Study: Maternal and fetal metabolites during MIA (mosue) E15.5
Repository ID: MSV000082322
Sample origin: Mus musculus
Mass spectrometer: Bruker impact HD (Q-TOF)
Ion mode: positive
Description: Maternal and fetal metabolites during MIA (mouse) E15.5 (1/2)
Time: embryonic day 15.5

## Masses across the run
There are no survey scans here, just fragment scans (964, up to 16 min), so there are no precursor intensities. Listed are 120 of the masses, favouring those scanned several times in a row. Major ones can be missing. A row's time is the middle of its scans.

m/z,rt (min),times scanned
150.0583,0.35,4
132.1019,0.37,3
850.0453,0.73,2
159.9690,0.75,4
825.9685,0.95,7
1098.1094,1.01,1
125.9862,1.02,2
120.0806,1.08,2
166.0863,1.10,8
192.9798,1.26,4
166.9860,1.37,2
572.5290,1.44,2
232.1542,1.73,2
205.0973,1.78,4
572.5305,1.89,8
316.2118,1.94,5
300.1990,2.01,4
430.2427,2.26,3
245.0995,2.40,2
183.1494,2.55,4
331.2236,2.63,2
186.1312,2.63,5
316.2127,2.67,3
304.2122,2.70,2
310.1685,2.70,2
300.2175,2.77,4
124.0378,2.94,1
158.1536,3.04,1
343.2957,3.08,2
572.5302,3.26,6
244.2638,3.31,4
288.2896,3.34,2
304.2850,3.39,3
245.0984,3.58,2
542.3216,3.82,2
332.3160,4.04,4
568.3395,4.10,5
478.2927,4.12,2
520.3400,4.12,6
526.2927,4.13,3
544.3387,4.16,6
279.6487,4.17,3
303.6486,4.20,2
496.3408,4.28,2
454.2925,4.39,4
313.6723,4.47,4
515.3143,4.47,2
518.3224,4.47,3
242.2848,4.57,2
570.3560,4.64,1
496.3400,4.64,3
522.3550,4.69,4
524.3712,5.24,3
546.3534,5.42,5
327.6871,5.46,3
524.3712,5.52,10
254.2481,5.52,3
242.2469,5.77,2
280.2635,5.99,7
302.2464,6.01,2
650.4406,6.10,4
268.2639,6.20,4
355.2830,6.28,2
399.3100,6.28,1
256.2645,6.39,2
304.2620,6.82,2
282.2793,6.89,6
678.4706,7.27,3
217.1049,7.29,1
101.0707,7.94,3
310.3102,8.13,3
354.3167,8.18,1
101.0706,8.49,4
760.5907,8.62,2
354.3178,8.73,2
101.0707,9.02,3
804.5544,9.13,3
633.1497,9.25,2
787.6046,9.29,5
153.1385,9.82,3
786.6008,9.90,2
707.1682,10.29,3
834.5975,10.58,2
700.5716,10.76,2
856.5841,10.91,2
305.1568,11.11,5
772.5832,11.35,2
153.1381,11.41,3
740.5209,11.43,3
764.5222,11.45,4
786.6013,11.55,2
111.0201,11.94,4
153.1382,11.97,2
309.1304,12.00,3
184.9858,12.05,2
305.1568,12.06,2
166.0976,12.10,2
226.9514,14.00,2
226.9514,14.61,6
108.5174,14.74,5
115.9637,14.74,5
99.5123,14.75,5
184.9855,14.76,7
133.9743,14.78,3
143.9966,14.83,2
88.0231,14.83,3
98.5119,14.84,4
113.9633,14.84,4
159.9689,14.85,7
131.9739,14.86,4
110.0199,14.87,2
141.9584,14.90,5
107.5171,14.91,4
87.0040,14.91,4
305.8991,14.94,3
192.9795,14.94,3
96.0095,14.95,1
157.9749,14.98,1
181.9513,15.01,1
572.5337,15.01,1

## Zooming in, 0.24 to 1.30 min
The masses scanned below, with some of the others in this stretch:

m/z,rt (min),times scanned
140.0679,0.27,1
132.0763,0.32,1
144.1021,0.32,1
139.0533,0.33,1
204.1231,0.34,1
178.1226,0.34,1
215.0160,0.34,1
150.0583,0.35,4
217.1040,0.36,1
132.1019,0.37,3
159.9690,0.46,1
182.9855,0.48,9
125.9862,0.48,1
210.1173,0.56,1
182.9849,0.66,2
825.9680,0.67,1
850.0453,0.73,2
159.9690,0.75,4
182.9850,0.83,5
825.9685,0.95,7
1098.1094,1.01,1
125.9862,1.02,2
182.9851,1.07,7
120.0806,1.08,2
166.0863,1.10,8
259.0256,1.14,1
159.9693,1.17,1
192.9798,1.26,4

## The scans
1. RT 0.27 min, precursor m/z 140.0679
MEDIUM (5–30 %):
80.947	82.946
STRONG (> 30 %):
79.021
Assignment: Ion formula C5H11NNaO2+; adduct and structure open. This ion alone may not settle the call. Much of the strong signal is not assigned to this ion.

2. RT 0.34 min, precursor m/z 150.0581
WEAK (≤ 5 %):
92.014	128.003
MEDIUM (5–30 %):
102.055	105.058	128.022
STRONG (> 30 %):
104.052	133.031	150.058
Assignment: [M+H]+ of C5H11NO2S: Methionine, CSCCC(N)C(=O)O. Confidence 0.90.
Chance of each structure for C5H11NO2S [M+H]+: Methionine, CSCCC(N)C(=O)O: 0.90; not listed: 0.10
Peak assignments: 150.058 C5H12NO2S+ (precursor); 133.031 C5H9O2S+ loss of NH3; 104.052 C4H10NS+ loss of CH2O2; 102.055 C4H8NO2+ loss of CH4S

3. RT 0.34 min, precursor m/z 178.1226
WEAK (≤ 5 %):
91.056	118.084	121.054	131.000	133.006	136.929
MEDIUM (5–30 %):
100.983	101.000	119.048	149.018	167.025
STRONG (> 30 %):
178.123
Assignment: Best ion formula, uncertain: C11H16NO+.

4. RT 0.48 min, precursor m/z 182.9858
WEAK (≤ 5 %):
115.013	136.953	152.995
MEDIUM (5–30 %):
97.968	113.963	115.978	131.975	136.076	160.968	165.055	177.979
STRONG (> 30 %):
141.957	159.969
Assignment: Reads as inorganic or metal-containing ion. Confidence 0.80.

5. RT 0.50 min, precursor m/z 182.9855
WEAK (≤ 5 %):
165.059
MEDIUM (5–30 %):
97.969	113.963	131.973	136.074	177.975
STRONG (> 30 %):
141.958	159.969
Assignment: Reads as inorganic or metal-containing ion. Confidence 0.80.

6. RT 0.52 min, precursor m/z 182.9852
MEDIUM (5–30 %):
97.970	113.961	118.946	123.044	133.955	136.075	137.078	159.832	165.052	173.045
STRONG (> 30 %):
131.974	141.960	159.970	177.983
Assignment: Reads as inorganic or metal-containing ion. Confidence 0.80.

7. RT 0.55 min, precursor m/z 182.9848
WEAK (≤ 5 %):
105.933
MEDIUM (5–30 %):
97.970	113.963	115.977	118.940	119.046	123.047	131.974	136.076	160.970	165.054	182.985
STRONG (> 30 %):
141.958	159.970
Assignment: Reads as inorganic or metal-containing ion. Confidence 0.80.

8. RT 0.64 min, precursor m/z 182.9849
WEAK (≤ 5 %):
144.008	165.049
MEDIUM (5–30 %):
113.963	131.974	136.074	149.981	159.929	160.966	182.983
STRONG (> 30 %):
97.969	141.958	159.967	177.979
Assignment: Reads as inorganic or metal-containing ion. Confidence 0.80.

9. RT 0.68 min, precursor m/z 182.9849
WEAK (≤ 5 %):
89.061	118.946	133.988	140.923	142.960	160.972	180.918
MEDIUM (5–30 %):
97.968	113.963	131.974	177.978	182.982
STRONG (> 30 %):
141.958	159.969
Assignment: Reads as inorganic or metal-containing ion. Confidence 0.80.

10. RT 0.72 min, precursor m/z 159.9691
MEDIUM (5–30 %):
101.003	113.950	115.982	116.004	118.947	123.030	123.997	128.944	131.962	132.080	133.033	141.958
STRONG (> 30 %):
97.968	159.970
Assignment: Reads as inorganic or metal-containing ion. A better scan would help confirm this. Confidence 0.76.

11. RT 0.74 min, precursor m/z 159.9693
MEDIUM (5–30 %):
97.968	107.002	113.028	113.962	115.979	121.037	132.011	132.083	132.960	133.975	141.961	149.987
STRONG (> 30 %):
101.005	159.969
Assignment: Reads as inorganic or metal-containing ion. A better scan would help confirm this. Confidence 0.78.

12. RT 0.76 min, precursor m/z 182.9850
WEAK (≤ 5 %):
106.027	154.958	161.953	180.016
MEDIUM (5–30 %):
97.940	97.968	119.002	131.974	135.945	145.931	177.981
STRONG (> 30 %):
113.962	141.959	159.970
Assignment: Reads as inorganic or metal-containing ion. Confidence 0.80.

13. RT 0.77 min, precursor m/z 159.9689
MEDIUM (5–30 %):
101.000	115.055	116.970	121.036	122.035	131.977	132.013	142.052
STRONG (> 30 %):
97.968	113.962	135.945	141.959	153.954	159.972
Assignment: Reads as inorganic or metal-containing ion. Confidence 0.80.

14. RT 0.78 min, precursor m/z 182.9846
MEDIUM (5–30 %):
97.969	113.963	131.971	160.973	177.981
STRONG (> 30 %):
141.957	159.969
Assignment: Reads as inorganic or metal-containing ion. Confidence 0.80.

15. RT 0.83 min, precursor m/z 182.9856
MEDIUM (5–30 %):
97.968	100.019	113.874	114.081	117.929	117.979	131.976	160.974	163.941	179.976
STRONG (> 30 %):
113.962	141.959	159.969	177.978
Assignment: Reads as inorganic or metal-containing ion. Confidence 0.80.

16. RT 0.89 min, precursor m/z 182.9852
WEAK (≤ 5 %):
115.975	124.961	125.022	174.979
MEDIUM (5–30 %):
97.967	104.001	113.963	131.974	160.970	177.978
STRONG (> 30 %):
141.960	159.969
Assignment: Reads as inorganic or metal-containing ion. Confidence 0.80.

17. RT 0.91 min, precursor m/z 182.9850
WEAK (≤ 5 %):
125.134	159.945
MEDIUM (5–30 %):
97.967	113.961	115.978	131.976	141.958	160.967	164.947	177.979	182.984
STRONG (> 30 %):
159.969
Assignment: Reads as inorganic or metal-containing ion. Confidence 0.80.

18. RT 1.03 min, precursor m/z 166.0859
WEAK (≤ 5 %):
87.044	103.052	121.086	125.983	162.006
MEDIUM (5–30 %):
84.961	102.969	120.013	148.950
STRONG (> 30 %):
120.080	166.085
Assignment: [M+H]+ of C9H11NO2: Phenylalanine, NC(Cc1ccccc1)C(=O)O. Confidence 0.92. Likely class: Carboxylic acids and derivatives. A better scan would help confirm this.
Chance of each structure for C9H11NO2 [M+H]+: Phenylalanine, NC(Cc1ccccc1)C(=O)O: 0.92; not listed: 0.08
Peak assignments: 166.085 C9H12NO2+ (precursor); 120.080 C8H10N+ phenylalanine immonium; 87.044 C4H7O2+ loss of C5H5N

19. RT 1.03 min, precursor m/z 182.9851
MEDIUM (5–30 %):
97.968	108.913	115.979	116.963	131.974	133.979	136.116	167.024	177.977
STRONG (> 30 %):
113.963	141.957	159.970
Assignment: Reads as inorganic or metal-containing ion. Confidence 0.80.

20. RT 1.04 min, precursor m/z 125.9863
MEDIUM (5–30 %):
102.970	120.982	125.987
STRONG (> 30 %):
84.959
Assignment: Reads as calcium adduct ion (CaC3H4NO2+). Confidence 0.65.

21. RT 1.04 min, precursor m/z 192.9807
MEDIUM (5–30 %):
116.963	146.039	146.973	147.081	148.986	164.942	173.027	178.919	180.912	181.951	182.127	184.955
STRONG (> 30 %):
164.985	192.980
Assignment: Best ion formula, uncertain: C5H5O6S+. A better scan would help confirm this.

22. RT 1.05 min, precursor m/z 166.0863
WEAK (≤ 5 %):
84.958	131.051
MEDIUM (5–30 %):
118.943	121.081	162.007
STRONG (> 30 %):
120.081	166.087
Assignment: C9H12NO2+; most likely C9H11NO2 as [M+H]+. No structure assigned. A better scan would help confirm this. Confidence 0.85.
Chance of each structure: Phenylalanine, NC(Cc1ccccc1)C(=O)O as [M+H]+: 0.12; Cinnamic acid, O=C(O)C=Cc1ccccc1 as [M+NH4]+: 0.04; not listed: 0.84
Peak assignments: 166.087 C9H12NO2+ (precursor); 120.081 C8H10N+ loss of CH2O2

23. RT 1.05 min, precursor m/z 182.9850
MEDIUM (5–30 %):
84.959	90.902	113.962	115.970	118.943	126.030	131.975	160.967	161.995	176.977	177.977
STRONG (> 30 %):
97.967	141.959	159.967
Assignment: Reads as inorganic or metal-containing ion. Confidence 0.80.

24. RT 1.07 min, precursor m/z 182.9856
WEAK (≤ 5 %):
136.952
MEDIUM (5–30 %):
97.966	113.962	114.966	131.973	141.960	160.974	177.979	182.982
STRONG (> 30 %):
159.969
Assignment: Reads as inorganic or metal-containing ion. Confidence 0.80.

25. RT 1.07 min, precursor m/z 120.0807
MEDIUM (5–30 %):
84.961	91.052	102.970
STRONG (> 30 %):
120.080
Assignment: Best ion formula, uncertain: C8H10N+. A better scan would help confirm this.

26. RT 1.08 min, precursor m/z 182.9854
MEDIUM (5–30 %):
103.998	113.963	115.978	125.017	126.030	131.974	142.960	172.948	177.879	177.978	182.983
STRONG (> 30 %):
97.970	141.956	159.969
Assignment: Reads as inorganic or metal-containing ion. Confidence 0.80.

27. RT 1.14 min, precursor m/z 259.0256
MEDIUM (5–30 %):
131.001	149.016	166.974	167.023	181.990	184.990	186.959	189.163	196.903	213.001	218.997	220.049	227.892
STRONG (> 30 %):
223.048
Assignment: Reads as iron adduct ion (FeC9H15O5+). Confidence 0.80.

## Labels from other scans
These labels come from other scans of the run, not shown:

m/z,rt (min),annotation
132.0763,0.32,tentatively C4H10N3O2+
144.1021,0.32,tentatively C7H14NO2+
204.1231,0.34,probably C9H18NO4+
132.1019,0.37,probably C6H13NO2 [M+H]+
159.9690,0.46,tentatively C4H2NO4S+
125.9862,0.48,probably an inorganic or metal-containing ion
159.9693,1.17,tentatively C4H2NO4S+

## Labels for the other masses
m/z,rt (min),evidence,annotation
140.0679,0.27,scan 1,probably C5H11NNaO2+ (the spectrum may be mixed)
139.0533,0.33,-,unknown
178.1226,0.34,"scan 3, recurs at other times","tentatively C11H16NO+ (perhaps background, or a peak's tail)"
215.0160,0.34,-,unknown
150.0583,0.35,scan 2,"Methionine, C5H11NO2S [M+H]+"
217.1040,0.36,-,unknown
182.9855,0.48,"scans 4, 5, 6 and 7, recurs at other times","probably an inorganic or metal-containing ion (perhaps background, or a peak's tail)"
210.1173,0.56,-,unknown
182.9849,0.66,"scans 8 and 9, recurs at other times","probably an inorganic or metal-containing ion (perhaps background, or a peak's tail)"
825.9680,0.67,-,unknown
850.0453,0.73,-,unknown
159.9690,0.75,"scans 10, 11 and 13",probably an inorganic or metal-containing ion
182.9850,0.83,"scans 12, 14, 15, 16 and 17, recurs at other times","probably an inorganic or metal-containing ion (perhaps background, or a peak's tail)"
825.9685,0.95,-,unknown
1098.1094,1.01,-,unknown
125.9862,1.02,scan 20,probably a calcium adduct ion
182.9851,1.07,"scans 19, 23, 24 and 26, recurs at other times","probably an inorganic or metal-containing ion (perhaps background, or a peak's tail)"
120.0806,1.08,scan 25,tentatively C8H10N+
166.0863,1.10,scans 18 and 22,"likely Phenylalanine, C9H11NO2 [M+H]+"
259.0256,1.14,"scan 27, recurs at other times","probably an iron adduct ion (perhaps background, or a peak's tail)"
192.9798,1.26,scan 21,tentatively C5H5O6S+